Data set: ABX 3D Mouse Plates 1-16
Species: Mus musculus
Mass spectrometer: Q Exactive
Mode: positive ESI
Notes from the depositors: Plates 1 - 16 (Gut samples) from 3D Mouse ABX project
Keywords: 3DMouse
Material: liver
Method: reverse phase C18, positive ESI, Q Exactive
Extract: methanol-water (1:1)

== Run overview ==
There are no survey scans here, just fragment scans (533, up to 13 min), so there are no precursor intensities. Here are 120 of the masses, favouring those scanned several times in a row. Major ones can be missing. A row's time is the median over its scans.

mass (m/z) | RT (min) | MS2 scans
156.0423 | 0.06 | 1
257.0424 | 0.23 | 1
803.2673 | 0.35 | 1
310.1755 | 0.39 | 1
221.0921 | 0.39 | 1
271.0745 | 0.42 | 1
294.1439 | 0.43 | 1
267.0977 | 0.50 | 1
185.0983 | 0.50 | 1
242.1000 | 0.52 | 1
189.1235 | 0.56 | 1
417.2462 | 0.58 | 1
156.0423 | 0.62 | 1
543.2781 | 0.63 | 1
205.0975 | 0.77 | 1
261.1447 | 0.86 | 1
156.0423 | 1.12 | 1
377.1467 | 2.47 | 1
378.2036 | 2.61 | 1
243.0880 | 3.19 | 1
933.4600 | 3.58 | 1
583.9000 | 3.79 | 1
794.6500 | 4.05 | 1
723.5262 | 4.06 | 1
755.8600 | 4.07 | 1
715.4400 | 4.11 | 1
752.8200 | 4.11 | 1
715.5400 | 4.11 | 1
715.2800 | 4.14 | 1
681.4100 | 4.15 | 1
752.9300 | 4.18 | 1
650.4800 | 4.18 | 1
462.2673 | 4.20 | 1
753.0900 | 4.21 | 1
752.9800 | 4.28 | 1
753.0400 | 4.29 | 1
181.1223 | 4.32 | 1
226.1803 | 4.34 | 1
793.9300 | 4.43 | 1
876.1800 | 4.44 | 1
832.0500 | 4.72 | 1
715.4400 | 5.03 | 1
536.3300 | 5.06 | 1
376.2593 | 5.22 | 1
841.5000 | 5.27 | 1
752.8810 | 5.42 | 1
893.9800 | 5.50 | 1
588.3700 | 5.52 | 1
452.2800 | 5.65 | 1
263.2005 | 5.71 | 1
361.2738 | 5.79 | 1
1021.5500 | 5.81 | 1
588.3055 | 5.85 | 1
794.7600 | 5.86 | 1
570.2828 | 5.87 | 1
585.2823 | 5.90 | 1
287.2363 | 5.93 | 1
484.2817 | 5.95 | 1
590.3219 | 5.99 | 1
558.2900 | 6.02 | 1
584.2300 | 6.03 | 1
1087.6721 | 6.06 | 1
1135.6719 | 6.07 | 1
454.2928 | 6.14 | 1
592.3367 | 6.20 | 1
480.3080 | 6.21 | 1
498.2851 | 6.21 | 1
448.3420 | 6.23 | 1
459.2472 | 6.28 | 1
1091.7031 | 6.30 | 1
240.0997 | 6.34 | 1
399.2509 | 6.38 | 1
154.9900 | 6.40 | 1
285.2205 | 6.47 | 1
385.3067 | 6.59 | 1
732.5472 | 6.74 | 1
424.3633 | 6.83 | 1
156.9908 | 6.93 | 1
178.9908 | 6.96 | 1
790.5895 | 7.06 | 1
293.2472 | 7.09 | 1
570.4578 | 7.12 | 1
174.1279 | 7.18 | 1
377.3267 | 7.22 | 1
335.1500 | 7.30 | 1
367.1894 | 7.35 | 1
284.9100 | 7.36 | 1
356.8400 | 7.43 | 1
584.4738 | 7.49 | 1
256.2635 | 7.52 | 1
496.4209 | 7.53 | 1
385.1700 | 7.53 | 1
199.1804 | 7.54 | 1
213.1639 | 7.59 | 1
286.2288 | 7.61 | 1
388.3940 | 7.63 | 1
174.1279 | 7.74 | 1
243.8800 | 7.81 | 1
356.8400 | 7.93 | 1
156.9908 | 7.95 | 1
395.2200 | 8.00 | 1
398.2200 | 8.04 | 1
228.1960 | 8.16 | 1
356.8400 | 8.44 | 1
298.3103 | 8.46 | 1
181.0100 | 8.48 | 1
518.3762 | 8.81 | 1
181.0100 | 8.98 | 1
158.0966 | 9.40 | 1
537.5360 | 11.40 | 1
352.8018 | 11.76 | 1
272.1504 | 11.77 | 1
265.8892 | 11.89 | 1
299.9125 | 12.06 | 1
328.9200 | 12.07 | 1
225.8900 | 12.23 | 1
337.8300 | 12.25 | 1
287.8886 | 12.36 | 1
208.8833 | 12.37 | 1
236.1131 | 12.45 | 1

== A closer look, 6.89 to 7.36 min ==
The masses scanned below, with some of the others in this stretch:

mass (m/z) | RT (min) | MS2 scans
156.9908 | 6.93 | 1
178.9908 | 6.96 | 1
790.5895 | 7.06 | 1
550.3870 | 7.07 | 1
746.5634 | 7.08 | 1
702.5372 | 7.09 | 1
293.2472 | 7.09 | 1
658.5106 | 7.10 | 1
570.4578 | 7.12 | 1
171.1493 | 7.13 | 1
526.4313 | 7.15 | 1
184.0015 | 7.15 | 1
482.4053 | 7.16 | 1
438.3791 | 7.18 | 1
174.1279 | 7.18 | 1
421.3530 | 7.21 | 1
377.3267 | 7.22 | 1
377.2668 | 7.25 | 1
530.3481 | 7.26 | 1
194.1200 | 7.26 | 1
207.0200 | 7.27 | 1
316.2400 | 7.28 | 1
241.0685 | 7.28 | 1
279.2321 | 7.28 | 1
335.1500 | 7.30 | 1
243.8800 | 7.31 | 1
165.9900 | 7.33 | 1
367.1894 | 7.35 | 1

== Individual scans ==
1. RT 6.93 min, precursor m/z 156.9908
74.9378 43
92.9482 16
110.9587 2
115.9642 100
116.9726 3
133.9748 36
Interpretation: Reads as inorganic or metal-containing ion. (p = 0.80)

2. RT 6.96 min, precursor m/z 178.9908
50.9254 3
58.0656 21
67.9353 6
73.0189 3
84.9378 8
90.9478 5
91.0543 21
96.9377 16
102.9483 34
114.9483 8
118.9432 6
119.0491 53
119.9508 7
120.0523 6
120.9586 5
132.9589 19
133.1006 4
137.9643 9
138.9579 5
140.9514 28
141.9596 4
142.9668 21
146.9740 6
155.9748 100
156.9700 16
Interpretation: Reads as inorganic or metal-containing ion. (p = 0.80)

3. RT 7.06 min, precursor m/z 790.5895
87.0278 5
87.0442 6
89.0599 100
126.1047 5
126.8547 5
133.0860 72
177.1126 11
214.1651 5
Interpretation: Best ion formula, uncertain: C39H84NO14+. (p = 0.58).
Ranked candidates for C39H80O14 [M+NH4]+:
- CCCCCCCCCCCCCOCCOCCOCCOCCOCCOCCOCCOCCOCCOCCOCCOCCOCCO 47%
- not listed 53%
Peak formulas, by exact mass:
- 87.0442 C4H7O2+
- 89.0599 C4H9O2+
- 133.0860 C6H13O3+
- 177.1126 C8H17O4+

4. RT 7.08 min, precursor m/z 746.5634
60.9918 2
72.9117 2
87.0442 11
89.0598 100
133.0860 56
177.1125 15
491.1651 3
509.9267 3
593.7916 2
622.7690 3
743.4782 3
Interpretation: C37H80NO13+; most likely C37H76O13 as [M+NH4]+. No structure assigned. (p = 0.89). Class: Organooxygen compounds.
Ranked candidates for C37H76O13 [M+NH4]+:
- CCCCCCCCCCCCCOCCOCCOCCOCCOCCOCCOCCOCCOCCOCCOCCOCCO 46%
- CC(C)CCCCCCCCCCOCCOCCOCCOCCOCCOCCOCCOCCOCCOCCOCCOCCO 4%
- not listed 50%
Peak formulas, by exact mass:
- 87.0442 C4H7O2+
- 89.0598 C4H9O2+
- 133.0860 C6H13O3+
- 177.1125 C8H17O4+

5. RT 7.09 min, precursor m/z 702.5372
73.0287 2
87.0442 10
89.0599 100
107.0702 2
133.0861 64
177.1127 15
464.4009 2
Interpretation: Best ion formula, uncertain: C35H76NO12+. (p = 0.58).
Ranked candidates for C35H72O12 [M+NH4]+:
- CCCCCCCCCCCCCOCCOCCOCCOCCOCCOCCOCCOCCOCCOCCOCCO 41%
- not listed 59%
Peak formulas, by exact mass:
- 87.0442 C4H7O2+
- 89.0599 C4H9O2+
- 133.0861 C6H13O3+
- 177.1127 C8H17O4+

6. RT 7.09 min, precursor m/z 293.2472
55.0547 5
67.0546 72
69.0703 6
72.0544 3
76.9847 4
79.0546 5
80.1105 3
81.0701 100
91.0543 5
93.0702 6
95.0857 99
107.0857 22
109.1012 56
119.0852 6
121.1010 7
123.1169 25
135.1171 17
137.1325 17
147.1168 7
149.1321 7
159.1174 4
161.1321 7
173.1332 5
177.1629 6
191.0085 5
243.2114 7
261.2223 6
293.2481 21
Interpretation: A weak lead: FA 18:3 methyl ester, C19H32O2, [M+H]+. (p = 0.54).
Peak formulas, by exact mass:
- 55.0547 C4H7+
- 67.0546 C5H7+
- 69.0703 C5H9+
- 79.0546 C6H7+
- 81.0701 C6H9+
- 91.0543 C7H7+
- 93.0702 C7H9+
- 95.0857 C7H11+ (C12H22O2 lost)
- 107.0857 C8H11+ (C11H22O2 lost)
- 109.1012 C8H13+ (C11H20O2 lost)
- 119.0852 C9H11+ (C10H22O2 lost)
- 121.1010 C9H13+ (C10H20O2 lost)
- 123.1169 C9H15+ (C10H18O2 lost)
- 135.1171 C10H15+ (C9H18O2 lost)
- 137.1325 C10H17+ (C9H16O2 lost)
- 147.1168 C11H15+ (C8H18O2 lost)
- 149.1321 C11H17+ (C8H16O2 lost)
- 161.1321 C12H17+ (C7H16O2 lost)
- 243.2114 C18H27+
- 261.2223 C18H29O+ (CH4O lost)
- 293.2481 C19H33O2+ precursor

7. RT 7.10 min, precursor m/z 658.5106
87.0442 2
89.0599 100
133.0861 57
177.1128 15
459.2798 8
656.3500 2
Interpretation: C33H72NO11+; most likely C33H68O11 as [M+NH4]+. No structure assigned. (p = 0.78). Class: Organooxygen compounds.
Ranked candidates for C33H68O11 [M+NH4]+:
- C13-Alcohol-10-ethoxylate, CCCCCCCCCCCCCOCCOCCOCCOCCOCCOCCOCCOCCOCCOCCO 23%
- CCCCCCCCCCCC(C)OCCOCCOCCOCCOCCOCCOCCOCCOCCOCCO 20%
- CC(C)CCCCCCCCCCOCCOCCOCCOCCOCCOCCOCCOCCOCCOCCO 5%
- not listed 52%
Peak formulas, by exact mass:
- 89.0599 C4H9O2+
- 133.0861 C6H13O3+
- 177.1128 C8H17O4+
- 459.2798 C20H43O11+ (C13H29N lost)

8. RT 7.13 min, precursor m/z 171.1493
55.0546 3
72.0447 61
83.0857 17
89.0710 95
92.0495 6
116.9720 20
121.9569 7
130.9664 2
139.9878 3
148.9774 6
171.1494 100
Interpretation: Tentatively 3-Cyclohexyl-1,1-dimethylurea, CN(C)C(=O)NC1CCCCC1 (C9H18N2O, [M+H]+). (p = 0.58).
Ranked candidates for C9H18N2O [M+H]+:
- 3-Cyclohexyl-1,1-dimethylurea, CN(C)C(=O)NC1CCCCC1 58%
- not listed 42%
Peak formulas, by exact mass:
- 72.0447 C3H6NO+ (C6H13N lost)
- 83.0857 C6H11+ (C3H8N2O lost)
- 89.0710 C3H9N2O+ (C6H10 lost)
- 92.0495 C6H6N+
- 171.1494 C9H19N2O+ precursor

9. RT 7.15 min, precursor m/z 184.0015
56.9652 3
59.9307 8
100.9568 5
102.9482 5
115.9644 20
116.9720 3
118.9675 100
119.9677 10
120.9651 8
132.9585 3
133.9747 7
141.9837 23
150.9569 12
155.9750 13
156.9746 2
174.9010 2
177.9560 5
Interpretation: Reads as inorganic or metal-containing ion. (p = 0.80)

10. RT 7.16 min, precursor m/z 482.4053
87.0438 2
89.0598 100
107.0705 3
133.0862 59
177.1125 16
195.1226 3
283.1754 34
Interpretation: C25H56NO7+; most likely C25H52O7 as [M+NH4]+. No structure assigned. (p = 0.89). Class: Organooxygen compounds.
Ranked candidates for C25H52O7 [M+NH4]+:
- CCCCCCCCCCCCCOCCOCCOCCOCCOCCOCCO 27%
- CCCCCCCCCCCC(C)OCCOCCOCCOCCOCCOCCO (in silico) 8%
- not listed 65%
Peak formulas, by exact mass:
- 283.1754 C12H27O7+ (C13H29N lost)

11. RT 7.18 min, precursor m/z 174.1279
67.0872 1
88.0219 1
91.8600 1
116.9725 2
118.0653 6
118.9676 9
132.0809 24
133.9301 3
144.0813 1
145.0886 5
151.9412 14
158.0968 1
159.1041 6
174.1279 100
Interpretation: Tentatively 2,2,4-Trimethyl-1,2-dihydroquinoline, CC1=CC(C)(C)Nc2ccccc21 (C12H15N, [M+H]+). (p = 0.64).
Ranked candidates for C12H15N [M+H]+:
- 2,2,4-Trimethyl-1,2-dihydroquinoline, CC1=CC(C)(C)Nc2ccccc21 64%
- not listed 36%
Peak formulas, by exact mass:
- 118.0653 C8H8N+ (C4H8 lost)
- 132.0809 C9H10N+ (C3H6 lost)
- 144.0813 C10H10N+ (C2H6 lost)
- 145.0886 C10H11N+•
- 158.0968 C11H12N+ (CH4 lost)
- 159.1041 C11H13N+•
- 174.1279 C12H16N+ precursor

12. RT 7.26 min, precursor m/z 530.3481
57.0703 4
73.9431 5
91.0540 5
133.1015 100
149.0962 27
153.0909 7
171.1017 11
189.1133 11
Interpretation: C31H48NO6+; most likely C31H44O6 as [M+NH4]+. No structure assigned. (p = 0.87). Class: Benzene and substituted derivatives.
Peak formulas, by exact mass:
- 57.0703 C4H9+
- 91.0540 C7H7+
- 133.1015 C10H13+
- 149.0962 C10H13O+
- 153.0909 C9H13O2+
- 171.1017 C9H15O3+
- 189.1133 C9H17O4+

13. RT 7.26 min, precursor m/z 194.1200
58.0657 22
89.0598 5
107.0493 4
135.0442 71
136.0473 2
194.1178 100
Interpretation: C11H16NO2+; most likely C11H15NO2 as [M+H]+. No structure assigned. (p = 0.84).
Ranked candidates for C11H15NO2 [M+H]+:
- Butyl 4-aminobenzoate, CCCCOC(=O)c1ccc(N)cc1 20%
- pentyl pyridine-4-carboxylate, CCCCCOC(=O)c1ccncc1 4%
- not listed 76%
Peak formulas, by exact mass:
- 58.0657 C3H8N+ (C8H8O2 lost)
- 107.0493 C7H7O+ (C4H9NO lost)
- 135.0442 C8H7O2+ (C3H9N lost)
- 194.1178 C11H16NO2+ precursor

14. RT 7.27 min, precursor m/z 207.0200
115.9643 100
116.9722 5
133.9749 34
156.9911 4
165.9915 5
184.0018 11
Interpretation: Reads as inorganic or metal-containing ion. This scan alone may not settle the call. (p = 0.78)

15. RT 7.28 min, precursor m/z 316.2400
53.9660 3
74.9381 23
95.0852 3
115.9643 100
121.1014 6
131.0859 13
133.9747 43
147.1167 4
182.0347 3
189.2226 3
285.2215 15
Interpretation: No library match. No formula scored well. Small ions: 131.0859 C10H11+, 121.1014 C9H13+.

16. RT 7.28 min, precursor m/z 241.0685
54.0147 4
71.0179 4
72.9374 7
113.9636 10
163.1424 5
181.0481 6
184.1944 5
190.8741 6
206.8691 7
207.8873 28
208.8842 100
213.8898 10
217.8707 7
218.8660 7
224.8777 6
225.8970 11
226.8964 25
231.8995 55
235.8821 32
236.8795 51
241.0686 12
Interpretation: Reads as inorganic or metal-containing ion. (p = 0.80)

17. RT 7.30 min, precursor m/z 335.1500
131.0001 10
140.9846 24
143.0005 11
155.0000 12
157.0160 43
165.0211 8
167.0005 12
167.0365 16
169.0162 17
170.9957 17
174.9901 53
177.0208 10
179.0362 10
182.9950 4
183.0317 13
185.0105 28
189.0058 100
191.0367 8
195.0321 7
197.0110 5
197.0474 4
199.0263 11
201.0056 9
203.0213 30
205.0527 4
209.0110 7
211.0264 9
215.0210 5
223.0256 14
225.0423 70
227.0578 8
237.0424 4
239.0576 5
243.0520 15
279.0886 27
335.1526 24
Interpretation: Probably not a sample metabolite as such: nickel adduct ion, NiC16H27N3O+. (p = 0.84)

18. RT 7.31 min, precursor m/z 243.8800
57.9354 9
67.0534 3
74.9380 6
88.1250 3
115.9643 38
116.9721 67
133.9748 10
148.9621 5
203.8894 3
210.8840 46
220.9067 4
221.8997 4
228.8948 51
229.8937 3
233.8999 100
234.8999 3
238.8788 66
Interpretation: Reads as inorganic or metal-containing ion. (p = 0.80)

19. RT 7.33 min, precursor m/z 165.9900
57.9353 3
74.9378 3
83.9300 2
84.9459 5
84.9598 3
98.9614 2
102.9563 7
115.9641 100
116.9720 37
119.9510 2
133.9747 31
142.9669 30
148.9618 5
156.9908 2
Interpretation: Reads as inorganic or metal-containing ion. (p = 0.80)

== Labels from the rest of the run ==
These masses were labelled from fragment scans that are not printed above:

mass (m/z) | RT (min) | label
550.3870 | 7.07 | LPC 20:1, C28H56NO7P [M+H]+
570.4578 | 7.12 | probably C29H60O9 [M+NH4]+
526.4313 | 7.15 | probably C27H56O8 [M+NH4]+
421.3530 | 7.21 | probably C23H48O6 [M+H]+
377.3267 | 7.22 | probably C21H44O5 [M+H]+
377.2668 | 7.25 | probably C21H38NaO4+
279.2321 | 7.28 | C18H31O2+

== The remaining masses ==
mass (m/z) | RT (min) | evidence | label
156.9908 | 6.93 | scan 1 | probably an inorganic or metal-containing ion
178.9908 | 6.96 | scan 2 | probably an inorganic or metal-containing ion
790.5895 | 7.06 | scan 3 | tentatively C39H84NO14+
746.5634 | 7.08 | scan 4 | probably C37H76O13 [M+NH4]+
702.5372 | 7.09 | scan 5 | tentatively C35H76NO12+
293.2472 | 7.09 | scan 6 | tentatively FA 18:3 methyl ester, C19H32O2 [M+H]+
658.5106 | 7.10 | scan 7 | probably C33H68O11 [M+NH4]+
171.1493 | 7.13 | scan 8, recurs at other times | tentatively 3-Cyclohexyl-1,1-dimethylurea, C9H18N2O [M+H]+ (perhaps background, or a peak's tail)
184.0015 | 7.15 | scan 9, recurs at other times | probably an inorganic or metal-containing ion (perhaps background, or a peak's tail)
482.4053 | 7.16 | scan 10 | probably C25H52O7 [M+NH4]+
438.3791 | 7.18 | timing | probably [M+NH4]+ of the molecule that gives 421.3530 (C23H48O6)
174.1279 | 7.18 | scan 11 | tentatively 2,2,4-Trimethyl-1,2-dihydroquinoline, C12H15N [M+H]+, usually a lab contaminant
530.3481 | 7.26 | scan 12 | probably C31H44O6 [M+NH4]+
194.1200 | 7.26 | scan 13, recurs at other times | probably C11H15NO2 [M+H]+ (perhaps background, or a peak's tail)
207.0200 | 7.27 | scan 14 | probably an inorganic or metal-containing ion
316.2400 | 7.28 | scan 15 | unknown
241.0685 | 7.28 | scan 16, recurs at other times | probably an inorganic or metal-containing ion (perhaps background, or a peak's tail)
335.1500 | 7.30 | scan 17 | probably a nickel adduct ion
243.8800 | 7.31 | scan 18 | probably an inorganic or metal-containing ion
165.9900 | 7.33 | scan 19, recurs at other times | probably an inorganic or metal-containing ion (perhaps background, or a peak's tail)
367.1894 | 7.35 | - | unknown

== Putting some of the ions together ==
- At 7.21 min, 2 masses probably come from one molecule, C23H48O6: 421.3530 [M+H]+ and 438.3791 [M+NH4]+.